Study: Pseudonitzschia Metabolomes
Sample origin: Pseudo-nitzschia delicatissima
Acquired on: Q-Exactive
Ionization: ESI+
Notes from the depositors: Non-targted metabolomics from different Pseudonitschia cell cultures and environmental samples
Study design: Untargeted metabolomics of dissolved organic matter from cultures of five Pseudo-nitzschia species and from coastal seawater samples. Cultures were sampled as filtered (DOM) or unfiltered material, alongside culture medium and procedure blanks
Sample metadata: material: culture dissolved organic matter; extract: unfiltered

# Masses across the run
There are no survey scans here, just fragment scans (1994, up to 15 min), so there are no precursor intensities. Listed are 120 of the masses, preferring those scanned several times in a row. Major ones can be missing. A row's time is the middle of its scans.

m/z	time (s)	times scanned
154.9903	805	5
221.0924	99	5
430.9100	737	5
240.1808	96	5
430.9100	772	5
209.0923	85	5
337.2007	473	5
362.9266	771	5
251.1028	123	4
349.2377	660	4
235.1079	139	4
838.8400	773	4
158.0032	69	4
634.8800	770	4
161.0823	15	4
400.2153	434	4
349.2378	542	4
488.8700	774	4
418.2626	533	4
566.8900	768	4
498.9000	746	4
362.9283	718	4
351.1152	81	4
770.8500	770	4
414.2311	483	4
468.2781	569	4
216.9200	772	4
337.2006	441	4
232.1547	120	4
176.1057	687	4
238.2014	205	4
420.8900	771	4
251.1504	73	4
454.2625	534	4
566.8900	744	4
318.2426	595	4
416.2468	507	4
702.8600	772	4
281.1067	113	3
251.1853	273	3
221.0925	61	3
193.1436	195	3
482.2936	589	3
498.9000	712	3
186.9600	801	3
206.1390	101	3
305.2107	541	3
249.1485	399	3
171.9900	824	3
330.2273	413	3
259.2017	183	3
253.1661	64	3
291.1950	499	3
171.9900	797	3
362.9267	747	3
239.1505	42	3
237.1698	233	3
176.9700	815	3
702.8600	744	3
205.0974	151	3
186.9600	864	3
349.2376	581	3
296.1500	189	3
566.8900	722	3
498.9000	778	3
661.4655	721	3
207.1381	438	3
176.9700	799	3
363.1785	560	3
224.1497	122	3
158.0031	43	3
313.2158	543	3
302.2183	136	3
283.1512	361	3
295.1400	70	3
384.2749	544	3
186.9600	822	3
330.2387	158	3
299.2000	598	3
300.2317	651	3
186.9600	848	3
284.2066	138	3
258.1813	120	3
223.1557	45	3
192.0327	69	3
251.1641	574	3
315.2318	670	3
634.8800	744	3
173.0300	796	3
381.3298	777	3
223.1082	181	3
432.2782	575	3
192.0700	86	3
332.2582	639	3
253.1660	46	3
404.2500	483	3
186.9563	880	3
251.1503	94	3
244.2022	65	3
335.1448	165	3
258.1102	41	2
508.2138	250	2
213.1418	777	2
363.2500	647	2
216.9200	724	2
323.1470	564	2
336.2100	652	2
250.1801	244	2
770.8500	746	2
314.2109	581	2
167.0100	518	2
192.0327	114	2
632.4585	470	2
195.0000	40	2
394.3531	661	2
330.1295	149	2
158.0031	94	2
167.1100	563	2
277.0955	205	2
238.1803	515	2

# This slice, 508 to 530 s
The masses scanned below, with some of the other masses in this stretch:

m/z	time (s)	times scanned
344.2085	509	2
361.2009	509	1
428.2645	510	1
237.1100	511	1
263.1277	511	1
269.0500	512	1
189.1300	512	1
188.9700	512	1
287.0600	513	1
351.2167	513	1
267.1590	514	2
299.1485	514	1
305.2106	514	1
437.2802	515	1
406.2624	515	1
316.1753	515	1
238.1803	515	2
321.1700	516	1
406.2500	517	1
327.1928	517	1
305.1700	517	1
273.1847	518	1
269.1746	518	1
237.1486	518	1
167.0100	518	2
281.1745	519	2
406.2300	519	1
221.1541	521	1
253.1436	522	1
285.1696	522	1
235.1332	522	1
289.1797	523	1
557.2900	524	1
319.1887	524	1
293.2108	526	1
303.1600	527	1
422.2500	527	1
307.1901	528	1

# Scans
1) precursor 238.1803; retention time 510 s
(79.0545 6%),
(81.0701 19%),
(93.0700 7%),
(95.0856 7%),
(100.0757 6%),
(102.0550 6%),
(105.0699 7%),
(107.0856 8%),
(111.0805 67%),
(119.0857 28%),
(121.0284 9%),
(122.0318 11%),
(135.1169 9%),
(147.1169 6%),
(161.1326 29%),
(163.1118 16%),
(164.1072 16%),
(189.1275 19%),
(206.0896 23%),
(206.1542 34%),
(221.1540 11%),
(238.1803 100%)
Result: The ion is C14H24NO2+. Estimated probability 0.95.
Annotated peaks: 238.1803 = C14H24NO2+ precursor; 221.1540 = C14H21O2+; 206.1542 = C13H20NO+; 189.1275 = C13H17O+; 164.1072 = C10H14NO+; 163.1118 = C11H15O+; 161.1326 = C12H17+; 147.1169 = C11H15+; 135.1169 = C10H15+; 121.0284 = C7H5O2+; 119.0857 = C9H11+; 111.0805 = C7H11O+; 107.0856 = C8H11+; 105.0699 = C8H9+; 102.0550 = C4H8NO2+; 100.0757 = C5H10NO+; 95.0856 = C7H11+; 93.0700 = C7H9+; 81.0701 = C6H9+; 79.0545 = C6H7+

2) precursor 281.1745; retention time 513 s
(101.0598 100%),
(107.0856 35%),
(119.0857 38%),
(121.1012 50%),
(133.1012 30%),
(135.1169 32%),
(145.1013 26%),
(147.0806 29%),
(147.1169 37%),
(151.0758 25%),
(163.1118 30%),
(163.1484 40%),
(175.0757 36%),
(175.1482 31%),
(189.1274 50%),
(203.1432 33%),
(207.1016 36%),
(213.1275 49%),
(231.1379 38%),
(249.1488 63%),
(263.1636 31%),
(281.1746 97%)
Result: The ion is C16H25O4+. Estimated probability 1.00.
Annotated peaks: 281.1746 = C16H25O4+ precursor; 263.1636 = C16H23O3+; 249.1488 = C15H21O3+; 231.1379 = C15H19O2+; 213.1275 = C15H17O+; 207.1016 = C12H15O3+; 203.1432 = C14H19O+; 189.1274 = C13H17O+; 175.1482 = C13H19+; 163.1484 = C12H19+; 163.1118 = C11H15O+; 151.0758 = C9H11O2+; 147.1169 = C11H15+; 147.0806 = C10H11O+; 145.1013 = C11H13+; 135.1169 = C10H15+; 133.1012 = C10H13+; 121.1012 = C9H13+; 119.0857 = C9H11+; 107.0856 = C8H11+; 101.0598 = C5H9O2+

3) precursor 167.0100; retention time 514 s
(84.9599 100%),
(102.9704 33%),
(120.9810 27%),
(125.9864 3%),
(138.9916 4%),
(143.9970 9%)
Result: Likely calcium adduct ion: CaC3H8N2O2Na+. Estimated probability 0.86.

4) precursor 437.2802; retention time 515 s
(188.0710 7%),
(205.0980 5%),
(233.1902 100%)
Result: Ranked ion formulas (unconfirmed): C27H37N2O3+, score 0.66. If right, neutral C27H36N2O3, [M+H]+. Under C27H37N2O3+: peaks explained: 233.1902 C16H25O+, 205.0980 C11H13N2O2+, 188.0710 C11H10NO2+. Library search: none.

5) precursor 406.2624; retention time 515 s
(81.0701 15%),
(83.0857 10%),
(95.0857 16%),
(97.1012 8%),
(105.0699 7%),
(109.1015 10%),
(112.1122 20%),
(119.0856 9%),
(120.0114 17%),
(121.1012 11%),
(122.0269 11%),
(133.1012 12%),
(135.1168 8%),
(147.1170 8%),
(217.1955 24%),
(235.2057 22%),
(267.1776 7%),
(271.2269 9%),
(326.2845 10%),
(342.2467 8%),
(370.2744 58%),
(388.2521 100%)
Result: Mass differences fit H2O to 388.2521. Fragments with one fitting formula: 147.1170 C11H15+, 135.1168 C10H15+, 133.1012 C10H13+, 121.1012 C9H13+, 119.0856 C9H11+, 112.1122 C7H14N+, 109.1015 C8H13+, 105.0699 C8H9+, 97.1012 C7H13+, 95.0857 C7H11+, 83.0857 C6H11+, 81.0701 C6H9+. No formula scored well. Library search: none.

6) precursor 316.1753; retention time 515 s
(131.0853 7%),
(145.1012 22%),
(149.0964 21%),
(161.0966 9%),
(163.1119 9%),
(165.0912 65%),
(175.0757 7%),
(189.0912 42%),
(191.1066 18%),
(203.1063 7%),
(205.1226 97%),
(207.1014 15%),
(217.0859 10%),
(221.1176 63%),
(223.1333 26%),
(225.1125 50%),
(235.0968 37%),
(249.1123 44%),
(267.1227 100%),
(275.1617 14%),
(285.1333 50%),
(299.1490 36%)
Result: Ion C15H26NO6+, likely [M+NH4]+ of C15H22O6; structure open. Estimated probability 0.99.
Annotated peaks: 299.1490 = C15H23O6+; 285.1333 = C14H21O6+; 267.1227 = C14H19O5+; 249.1123 = C14H17O4+; 235.0968 = C13H15O4+; 225.1125 = C12H17O4+; 223.1333 = C13H19O3+; 221.1176 = C13H17O3+; 217.0859 = C13H13O3+; 207.1014 = C12H15O3+; 205.1226 = C13H17O2+; 203.1063 = C13H15O2+; 191.1066 = C12H15O2+; 189.0912 = C12H13O2+; 165.0912 = C10H13O2+; 163.1119 = C11H15O+; 161.0966 = C11H13O+; 149.0964 = C10H13O+; 145.1012 = C11H13+; 131.0853 = C10H11+

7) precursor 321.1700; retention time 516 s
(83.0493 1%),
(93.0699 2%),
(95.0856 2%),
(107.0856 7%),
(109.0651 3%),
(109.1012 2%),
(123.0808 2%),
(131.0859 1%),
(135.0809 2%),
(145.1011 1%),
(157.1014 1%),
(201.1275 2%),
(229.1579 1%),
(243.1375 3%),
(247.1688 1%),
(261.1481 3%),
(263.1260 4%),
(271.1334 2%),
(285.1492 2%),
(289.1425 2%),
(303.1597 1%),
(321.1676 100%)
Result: Mass differences fit H2O to 303.1597, 2 H2O to 285.1492, C2H4O2 to 261.1481, C2H2O3 to 247.1688. Fragments with one fitting formula: 157.1014 C12H13+, 145.1011 C11H13+, 135.0809 C9H11O+, 131.0859 C10H11+, 123.0808 C8H11O+, 109.1012 C8H13+, 109.0651 C7H9O+, 107.0856 C8H11+, 95.0856 C7H11+, 93.0699 C7H9+, 83.0493 C5H7O+. No formula scored well. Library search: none.

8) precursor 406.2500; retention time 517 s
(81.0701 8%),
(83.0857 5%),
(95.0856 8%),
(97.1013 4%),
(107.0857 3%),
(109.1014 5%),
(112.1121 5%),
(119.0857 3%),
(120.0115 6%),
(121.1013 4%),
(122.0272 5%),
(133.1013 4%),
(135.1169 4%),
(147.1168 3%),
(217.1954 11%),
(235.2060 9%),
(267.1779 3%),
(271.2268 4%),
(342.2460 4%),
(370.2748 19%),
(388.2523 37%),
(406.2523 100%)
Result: Mass differences fit HCl to 370.2748. Fragments with one fitting formula: 147.1168 C11H15+, 135.1169 C10H15+, 133.1013 C10H13+, 121.1013 C9H13+, 119.0857 C9H11+, 112.1121 C7H14N+, 109.1014 C8H13+, 107.0857 C8H11+, 97.1013 C7H13+, 95.0856 C7H11+, 83.0857 C6H11+, 81.0701 C6H9+. No formula scored well. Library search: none.

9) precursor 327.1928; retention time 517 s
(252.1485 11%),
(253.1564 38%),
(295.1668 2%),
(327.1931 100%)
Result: The ion is C19H28NaO3+. Estimated probability 0.90.
Annotated peaks: 327.1931 = C19H28NaO3+ precursor; 295.1668 = C18H24NaO2+; 253.1564 = C16H22NaO+; 252.1485 = C16H21NaO+•

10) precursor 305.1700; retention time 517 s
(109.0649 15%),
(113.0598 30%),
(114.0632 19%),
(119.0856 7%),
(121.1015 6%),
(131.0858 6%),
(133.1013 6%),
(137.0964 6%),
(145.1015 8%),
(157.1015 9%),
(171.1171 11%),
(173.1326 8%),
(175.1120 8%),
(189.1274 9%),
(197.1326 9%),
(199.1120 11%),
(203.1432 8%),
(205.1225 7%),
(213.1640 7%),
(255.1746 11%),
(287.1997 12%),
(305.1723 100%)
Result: Fragments with one fitting formula: 173.1326 C13H17+, 171.1171 C13H15+, 157.1015 C12H13+, 145.1015 C11H13+, 137.0964 C9H13O+, 133.1013 C10H13+, 131.0858 C10H11+, 121.1015 C9H13+, 119.0856 C9H11+, 113.0598 C6H9O2+, 109.0649 C7H9O+. No formula scored well. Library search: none.

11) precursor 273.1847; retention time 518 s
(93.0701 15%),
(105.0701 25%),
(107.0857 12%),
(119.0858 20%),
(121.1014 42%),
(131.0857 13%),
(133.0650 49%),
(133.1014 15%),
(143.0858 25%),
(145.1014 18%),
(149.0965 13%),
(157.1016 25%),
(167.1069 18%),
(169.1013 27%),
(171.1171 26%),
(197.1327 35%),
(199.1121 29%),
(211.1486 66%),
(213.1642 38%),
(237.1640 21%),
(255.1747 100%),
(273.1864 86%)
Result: The ion is C18H25O2+. Estimated probability 0.99.
Annotated peaks: 273.1864 = C18H25O2+ precursor; 255.1747 = C18H23O+; 237.1640 = C18H21+; 213.1642 = C16H21+; 211.1486 = C16H19+; 199.1121 = C14H15O+; 197.1327 = C15H17+; 171.1171 = C13H15+; 169.1013 = C13H13+; 167.1069 = C10H15O2+; 157.1016 = C12H13+; 149.0965 = C10H13O+; 145.1014 = C11H13+; 143.0858 = C11H11+; 133.1014 = C10H13+; 133.0650 = C9H9O+; 131.0857 = C10H11+; 121.1014 = C9H13+; 119.0858 = C9H11+; 107.0857 = C8H11+; 105.0701 = C8H9+; 93.0701 = C7H9+

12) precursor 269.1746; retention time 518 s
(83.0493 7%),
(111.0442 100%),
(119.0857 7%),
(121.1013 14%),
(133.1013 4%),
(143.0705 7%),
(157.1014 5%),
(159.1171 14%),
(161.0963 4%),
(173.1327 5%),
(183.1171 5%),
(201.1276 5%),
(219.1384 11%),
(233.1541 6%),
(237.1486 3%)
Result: Ion C15H25O4+, likely [M+H]+ of C15H24O4; structure open. Estimated probability 0.75.
Annotated peaks: 233.1541 = C15H21O2+; 219.1384 = C14H19O2+; 201.1276 = C14H17O+; 183.1171 = C14H15+; 173.1327 = C13H17+; 159.1171 = C12H15+; 157.1014 = C12H13+; 143.0705 = C7H11O3+; 121.1013 = C9H13+; 119.0857 = C9H11+; 111.0442 = C6H7O2+; 83.0493 = C5H7O+

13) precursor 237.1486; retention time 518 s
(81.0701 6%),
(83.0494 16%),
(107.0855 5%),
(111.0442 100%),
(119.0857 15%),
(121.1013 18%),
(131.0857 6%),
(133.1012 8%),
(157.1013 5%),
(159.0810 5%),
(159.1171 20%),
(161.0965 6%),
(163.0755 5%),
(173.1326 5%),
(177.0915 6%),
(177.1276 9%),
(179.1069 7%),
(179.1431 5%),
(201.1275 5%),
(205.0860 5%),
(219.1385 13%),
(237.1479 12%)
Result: Ion C14H21O3+, likely [M+H]+ of C14H20O3; structure open. Estimated probability 0.88.
Annotated peaks: 237.1479 = C14H21O3+ precursor; 219.1385 = C14H19O2+; 201.1275 = C14H17O+; 179.1431 = C12H19O+; 179.1069 = C11H15O2+; 177.1276 = C12H17O+; 177.0915 = C11H13O2+; 173.1326 = C13H17+; 163.0755 = C10H11O2+; 161.0965 = C11H13O+; 159.1171 = C12H15+; 159.0810 = C11H11O+; 157.1013 = C12H13+; 133.1012 = C10H13+; 131.0857 = C10H11+; 121.1013 = C9H13+; 119.0857 = C9H11+; 111.0442 = C6H7O2+; 107.0855 = C8H11+; 83.0494 = C5H7O+; 81.0701 = C6H9+

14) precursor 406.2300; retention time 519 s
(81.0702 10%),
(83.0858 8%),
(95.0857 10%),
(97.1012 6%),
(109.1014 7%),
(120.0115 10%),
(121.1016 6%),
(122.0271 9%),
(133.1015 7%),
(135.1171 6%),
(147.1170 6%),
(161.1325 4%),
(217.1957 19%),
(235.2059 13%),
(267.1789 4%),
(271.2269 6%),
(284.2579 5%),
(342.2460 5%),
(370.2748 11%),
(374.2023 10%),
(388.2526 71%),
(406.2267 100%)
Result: Fragments with one fitting formula: 161.1325 C12H17+, 147.1170 C11H15+, 135.1171 C10H15+, 133.1015 C10H13+, 121.1016 C9H13+, 109.1014 C8H13+, 97.1012 C7H13+, 95.0857 C7H11+, 83.0858 C6H11+, 81.0702 C6H9+. No formula scored well. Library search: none.

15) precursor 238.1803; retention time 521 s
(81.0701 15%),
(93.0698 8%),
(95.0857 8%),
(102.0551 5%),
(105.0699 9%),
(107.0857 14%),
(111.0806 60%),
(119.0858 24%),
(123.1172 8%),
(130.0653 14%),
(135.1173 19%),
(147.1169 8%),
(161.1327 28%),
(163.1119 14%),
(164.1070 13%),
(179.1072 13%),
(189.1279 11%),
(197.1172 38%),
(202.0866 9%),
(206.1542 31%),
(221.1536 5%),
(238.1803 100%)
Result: The ion is C14H24NO2+. Estimated probability 0.95.
Annotated peaks: 238.1803 = C14H24NO2+ precursor; 221.1536 = C14H21O2+; 206.1542 = C13H20NO+; 189.1279 = C13H17O+; 179.1072 = C11H15O2+; 164.1070 = C10H14NO+; 163.1119 = C11H15O+; 161.1327 = C12H17+; 147.1169 = C11H15+; 135.1173 = C10H15+; 130.0653 = C9H8N+; 123.1172 = C9H15+; 119.0858 = C9H11+; 111.0806 = C7H11O+; 107.0857 = C8H11+; 105.0699 = C8H9+; 102.0551 = C4H8NO2+; 95.0857 = C7H11+; 93.0698 = C7H9+; 81.0701 = C6H9+

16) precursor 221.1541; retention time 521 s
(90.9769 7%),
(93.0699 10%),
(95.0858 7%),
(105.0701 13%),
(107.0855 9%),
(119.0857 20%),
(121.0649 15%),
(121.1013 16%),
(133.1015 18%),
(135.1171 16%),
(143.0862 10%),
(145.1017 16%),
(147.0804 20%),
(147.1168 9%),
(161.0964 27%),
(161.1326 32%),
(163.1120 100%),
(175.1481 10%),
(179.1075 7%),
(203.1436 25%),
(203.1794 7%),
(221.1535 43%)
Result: The ion is C14H21O2+. Estimated probability 1.00.
Annotated peaks: 221.1535 = C14H21O2+ precursor; 203.1436 = C14H19O+; 179.1075 = C11H15O2+; 175.1481 = C13H19+; 163.1120 = C11H15O+; 161.1326 = C12H17+; 161.0964 = C11H13O+; 147.1168 = C11H15+; 147.0804 = C10H11O+; 145.1017 = C11H13+; 143.0862 = C11H11+; 135.1171 = C10H15+; 133.1015 = C10H13+; 121.1013 = C9H13+; 121.0649 = C8H9O+; 119.0857 = C9H11+; 107.0855 = C8H11+; 105.0701 = C8H9+; 95.0858 = C7H11+; 93.0699 = C7H9+

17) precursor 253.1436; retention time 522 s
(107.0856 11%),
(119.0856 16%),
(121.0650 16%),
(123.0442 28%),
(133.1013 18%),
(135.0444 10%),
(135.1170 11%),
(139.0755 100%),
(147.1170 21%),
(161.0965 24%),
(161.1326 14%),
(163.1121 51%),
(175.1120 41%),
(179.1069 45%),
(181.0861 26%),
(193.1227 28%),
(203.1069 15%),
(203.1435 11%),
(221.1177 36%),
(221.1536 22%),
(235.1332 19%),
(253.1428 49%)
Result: The ion is C14H21O4+. Estimated probability 1.00.
Annotated peaks: 253.1428 = C14H21O4+ precursor; 235.1332 = C14H19O3+; 221.1177 = C13H17O3+; 203.1069 = C13H15O2+; 193.1227 = C12H17O2+; 181.0861 = C10H13O3+; 179.1069 = C11H15O2+; 175.1120 = C12H15O+; 163.1121 = C11H15O+; 161.1326 = C12H17+; 161.0965 = C11H13O+; 147.1170 = C11H15+; 139.0755 = C8H11O2+; 135.1170 = C10H15+; 135.0444 = C8H7O2+; 133.1013 = C10H13+; 123.0442 = C7H7O2+; 121.0650 = C8H9O+; 119.0856 = C9H11+; 107.0856 = C8H11+

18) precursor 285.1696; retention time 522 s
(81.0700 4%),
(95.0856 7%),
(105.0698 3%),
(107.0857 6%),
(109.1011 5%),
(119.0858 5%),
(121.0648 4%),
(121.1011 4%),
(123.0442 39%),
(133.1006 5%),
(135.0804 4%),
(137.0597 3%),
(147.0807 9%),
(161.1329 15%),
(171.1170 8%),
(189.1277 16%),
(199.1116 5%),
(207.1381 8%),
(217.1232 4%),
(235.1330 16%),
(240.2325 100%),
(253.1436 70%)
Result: Ion C15H25O5+, likely [M+H]+ of C15H24O5; structure open. Estimated probability 0.93.
Annotated peaks: 253.1436 = C14H21O4+; 235.1330 = C14H19O3+; 207.1381 = C13H19O2+; 199.1116 = C14H15O+; 189.1277 = C13H17O+; 171.1170 = C13H15+; 161.1329 = C12H17+; 147.0807 = C10H11O+; 133.1006 = C10H13+; 123.0442 = C7H7O2+; 121.1011 = C9H13+; 121.0648 = C8H9O+; 119.0858 = C9H11+; 109.1011 = C8H13+; 107.0857 = C8H11+; 95.0856 = C7H11+

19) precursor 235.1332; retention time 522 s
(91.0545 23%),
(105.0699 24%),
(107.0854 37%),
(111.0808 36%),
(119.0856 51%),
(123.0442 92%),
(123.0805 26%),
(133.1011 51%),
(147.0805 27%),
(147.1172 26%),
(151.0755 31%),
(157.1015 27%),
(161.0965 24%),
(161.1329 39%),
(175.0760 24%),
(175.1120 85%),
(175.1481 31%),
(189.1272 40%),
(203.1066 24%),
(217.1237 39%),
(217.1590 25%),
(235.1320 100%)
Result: The ion is C14H19O3+. Estimated probability 1.00.
Annotated peaks: 235.1320 = C14H19O3+ precursor; 203.1066 = C13H15O2+; 189.1272 = C13H17O+; 175.1120 = C12H15O+; 175.0760 = C11H11O2+; 161.1329 = C12H17+; 161.0965 = C11H13O+; 157.1015 = C12H13+; 151.0755 = C9H11O2+; 147.1172 = C11H15+; 147.0805 = C10H11O+; 133.1011 = C10H13+; 123.0805 = C8H11O+; 123.0442 = C7H7O2+; 119.0856 = C9H11+; 111.0808 = C7H11O+; 107.0854 = C8H11+; 105.0699 = C8H9+; 91.0545 = C7H7+

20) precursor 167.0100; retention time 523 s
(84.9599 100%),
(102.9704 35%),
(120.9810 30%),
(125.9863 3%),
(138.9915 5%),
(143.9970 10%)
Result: Likely calcium adduct ion: CaC3H8N2O2Na+. Estimated probability 0.86.

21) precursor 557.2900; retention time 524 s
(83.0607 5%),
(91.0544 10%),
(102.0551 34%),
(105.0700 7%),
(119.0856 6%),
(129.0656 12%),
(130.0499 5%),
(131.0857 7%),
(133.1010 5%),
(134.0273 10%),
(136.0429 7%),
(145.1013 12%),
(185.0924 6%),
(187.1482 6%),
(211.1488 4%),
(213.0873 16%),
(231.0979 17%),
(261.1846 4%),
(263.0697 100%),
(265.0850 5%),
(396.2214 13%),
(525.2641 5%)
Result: Fragments with one fitting formula: 145.1013 C11H13+, 133.1010 C10H13+, 131.0857 C10H11+, 129.0656 C5H9N2O2+, 119.0856 C9H11+, 105.0700 C8H9+, 102.0551 C4H8NO2+, 91.0544 C7H7+. Ranked ion formulas (unconfirmed): C27H45N2O8S+, score 0.31. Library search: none.

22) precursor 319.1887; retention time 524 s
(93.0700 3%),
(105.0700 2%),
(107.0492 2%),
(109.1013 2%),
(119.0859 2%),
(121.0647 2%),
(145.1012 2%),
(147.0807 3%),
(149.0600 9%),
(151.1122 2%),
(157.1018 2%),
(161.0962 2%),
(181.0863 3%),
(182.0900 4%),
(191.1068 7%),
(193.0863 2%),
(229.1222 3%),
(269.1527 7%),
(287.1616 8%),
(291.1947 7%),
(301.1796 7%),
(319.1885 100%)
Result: Ion formula probably C17H28NaO4+. Estimated probability 0.65.
Annotated peaks: 319.1885 = C17H28NaO4+ precursor; 291.1947 = C16H28NaO3+; 287.1616 = C16H24NaO3+; 193.0863 = C11H13O3+; 191.1068 = C12H15O2+; 181.0863 = C10H13O3+; 161.0962 = C11H13O+; 157.1018 = C12H13+; 151.1122 = C10H15O+; 149.0600 = C9H9O2+; 147.0807 = C10H11O+; 145.1012 = C11H13+; 121.0647 = C8H9O+; 119.0859 = C9H11+; 109.1013 = C8H13+; 107.0492 = C7H7O+; 105.0700 = C8H9+; 93.0700 = C7H9+

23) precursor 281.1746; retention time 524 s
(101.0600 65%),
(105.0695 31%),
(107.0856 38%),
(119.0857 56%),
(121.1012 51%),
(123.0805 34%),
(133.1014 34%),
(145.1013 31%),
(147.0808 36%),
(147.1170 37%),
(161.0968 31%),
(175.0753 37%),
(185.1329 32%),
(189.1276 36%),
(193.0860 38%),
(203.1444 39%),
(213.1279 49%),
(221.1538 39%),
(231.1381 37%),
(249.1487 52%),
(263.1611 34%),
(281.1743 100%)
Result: The ion is C16H25O4+. Estimated probability 1.00. Class: Prenol lipids.
Annotated peaks: 281.1743 = C16H25O4+ precursor; 249.1487 = C15H21O3+; 231.1381 = C15H19O2+; 221.1538 = C14H21O2+; 213.1279 = C15H17O+; 193.0860 = C11H13O3+; 189.1276 = C13H17O+; 185.1329 = C14H17+; 161.0968 = C11H13O+; 147.1170 = C11H15+; 147.0808 = C10H11O+; 145.1013 = C11H13+; 133.1014 = C10H13+; 123.0805 = C8H11O+; 121.1012 = C9H13+; 119.0857 = C9H11+; 107.0856 = C8H11+; 105.0695 = C8H9+; 101.0600 = C5H9O2+

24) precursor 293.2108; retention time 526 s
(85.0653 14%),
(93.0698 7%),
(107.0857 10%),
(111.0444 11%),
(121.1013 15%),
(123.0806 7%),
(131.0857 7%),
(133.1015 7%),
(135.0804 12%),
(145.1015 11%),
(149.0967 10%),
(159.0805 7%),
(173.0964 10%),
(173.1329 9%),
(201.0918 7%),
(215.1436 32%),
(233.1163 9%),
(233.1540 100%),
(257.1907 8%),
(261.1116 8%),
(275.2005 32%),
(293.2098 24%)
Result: The ion is C18H29O3+. Estimated probability 1.00.
Annotated peaks: 293.2098 = C18H29O3+ precursor; 275.2005 = C18H27O2+; 257.1907 = C18H25O+; 233.1540 = C15H21O2+; 215.1436 = C15H19O+; 173.1329 = C13H17+; 159.0805 = C11H11O+; 149.0967 = C10H13O+; 145.1015 = C11H13+; 135.0804 = C9H11O+; 133.1015 = C10H13+; 131.0857 = C10H11+; 123.0806 = C8H11O+; 121.1013 = C9H13+; 111.0444 = C6H7O2+; 107.0857 = C8H11+; 93.0698 = C7H9+; 85.0653 = C5H9O+

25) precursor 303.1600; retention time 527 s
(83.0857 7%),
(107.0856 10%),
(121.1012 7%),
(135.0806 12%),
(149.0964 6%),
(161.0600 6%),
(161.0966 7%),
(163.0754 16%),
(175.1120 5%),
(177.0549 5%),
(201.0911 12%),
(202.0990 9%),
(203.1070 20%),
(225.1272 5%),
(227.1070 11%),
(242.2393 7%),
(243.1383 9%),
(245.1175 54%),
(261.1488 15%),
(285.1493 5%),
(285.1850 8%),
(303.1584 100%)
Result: The ion is C18H23O4+. Estimated probability 1.00.
Annotated peaks: 303.1584 = C18H23O4+ precursor; 285.1493 = C18H21O3+; 261.1488 = C16H21O3+; 245.1175 = C15H17O3+; 243.1383 = C16H19O2+; 227.1070 = C15H15O2+; 225.1272 = C16H17O+; 203.1070 = C13H15O2+; 202.0990 = C13H14O2+•; 201.0911 = C13H13O2+; 177.0549 = C10H9O3+; 175.1120 = C12H15O+; 163.0754 = C10H11O2+; 161.0966 = C11H13O+; 161.0600 = C10H9O2+; 149.0964 = C10H13O+; 135.0806 = C9H11O+; 121.1012 = C9H13+; 107.0856 = C8H11+; 83.0857 = C6H11+

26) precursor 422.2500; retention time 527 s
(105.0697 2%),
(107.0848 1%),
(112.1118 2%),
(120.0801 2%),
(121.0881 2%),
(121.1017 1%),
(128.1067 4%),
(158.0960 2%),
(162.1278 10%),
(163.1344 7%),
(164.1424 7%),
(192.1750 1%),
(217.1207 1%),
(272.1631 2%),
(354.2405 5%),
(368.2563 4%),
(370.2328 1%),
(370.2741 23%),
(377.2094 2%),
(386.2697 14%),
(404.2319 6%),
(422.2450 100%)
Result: Fragments with one fitting formula: 162.1278 C11H16N+, 158.0960 C11H12N+, 121.1017 C9H13+, 112.1118 C7H14N+, 105.0697 C8H9+. No formula scored well. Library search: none.

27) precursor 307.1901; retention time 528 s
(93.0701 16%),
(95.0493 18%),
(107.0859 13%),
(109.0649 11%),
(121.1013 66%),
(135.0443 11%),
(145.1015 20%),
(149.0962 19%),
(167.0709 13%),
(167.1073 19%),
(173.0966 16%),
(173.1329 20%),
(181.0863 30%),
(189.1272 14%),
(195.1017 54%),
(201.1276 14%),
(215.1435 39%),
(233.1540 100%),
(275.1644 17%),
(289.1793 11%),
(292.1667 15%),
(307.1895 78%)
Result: The ion is C18H27O4+. Estimated probability 1.00.
Annotated peaks: 307.1895 = C18H27O4+ precursor; 292.1667 = C17H24O4+•; 289.1793 = C18H25O3+; 275.1644 = C17H23O3+; 233.1540 = C15H21O2+; 215.1435 = C15H19O+; 201.1276 = C14H17O+; 195.1017 = C11H15O3+; 189.1272 = C13H17O+; 181.0863 = C10H13O3+; 173.1329 = C13H17+; 173.0966 = C12H13O+; 167.1073 = C10H15O2+; 167.0709 = C9H11O3+; 149.0962 = C10H13O+; 145.1015 = C11H13+; 135.0443 = C8H7O2+; 121.1013 = C9H13+; 109.0649 = C7H9O+; 107.0859 = C8H11+; 95.0493 = C6H7O+; 93.0701 = C7H9+

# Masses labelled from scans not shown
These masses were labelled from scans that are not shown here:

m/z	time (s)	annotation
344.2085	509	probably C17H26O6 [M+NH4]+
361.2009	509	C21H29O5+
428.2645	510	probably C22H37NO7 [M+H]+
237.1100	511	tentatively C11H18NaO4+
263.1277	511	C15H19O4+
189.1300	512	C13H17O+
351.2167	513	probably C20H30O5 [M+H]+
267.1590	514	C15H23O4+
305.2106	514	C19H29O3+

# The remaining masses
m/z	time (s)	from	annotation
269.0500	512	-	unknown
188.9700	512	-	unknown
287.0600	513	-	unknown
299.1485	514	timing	probably [M+H]+ of the molecule that gives 316.1753 (C15H22O6)
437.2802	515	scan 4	unknown
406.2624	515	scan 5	unknown
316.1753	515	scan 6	probably C15H22O6 [M+NH4]+
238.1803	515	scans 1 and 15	C14H24NO2+
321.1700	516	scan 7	unknown
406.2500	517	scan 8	unknown
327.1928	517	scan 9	C19H28NaO3+
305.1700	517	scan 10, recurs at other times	unknown (perhaps background, or a peak's tail)
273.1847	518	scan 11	C18H25O2+
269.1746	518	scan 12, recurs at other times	probably C15H24O4 [M+H]+ (perhaps background, or a peak's tail)
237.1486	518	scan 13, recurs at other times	probably C14H20O3 [M+H]+ (perhaps background, or a peak's tail)
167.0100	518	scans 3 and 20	probably a calcium adduct ion
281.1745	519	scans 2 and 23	C16H25O4+
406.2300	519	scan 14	unknown
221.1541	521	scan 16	C14H21O2+
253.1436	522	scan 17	C14H21O4+
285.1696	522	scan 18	probably C15H24O5 [M+H]+
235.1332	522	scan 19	C14H19O3+
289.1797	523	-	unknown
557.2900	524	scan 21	unknown
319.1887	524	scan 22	tentatively C17H28NaO4+
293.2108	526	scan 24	C18H29O3+
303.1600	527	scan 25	C18H23O4+
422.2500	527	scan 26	unknown
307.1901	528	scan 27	C18H27O4+

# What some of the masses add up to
- At 515 s, 2 masses probably come from one molecule, C15H22O6: 316.1753 [M+NH4]+ and 299.1485 [M+H]+.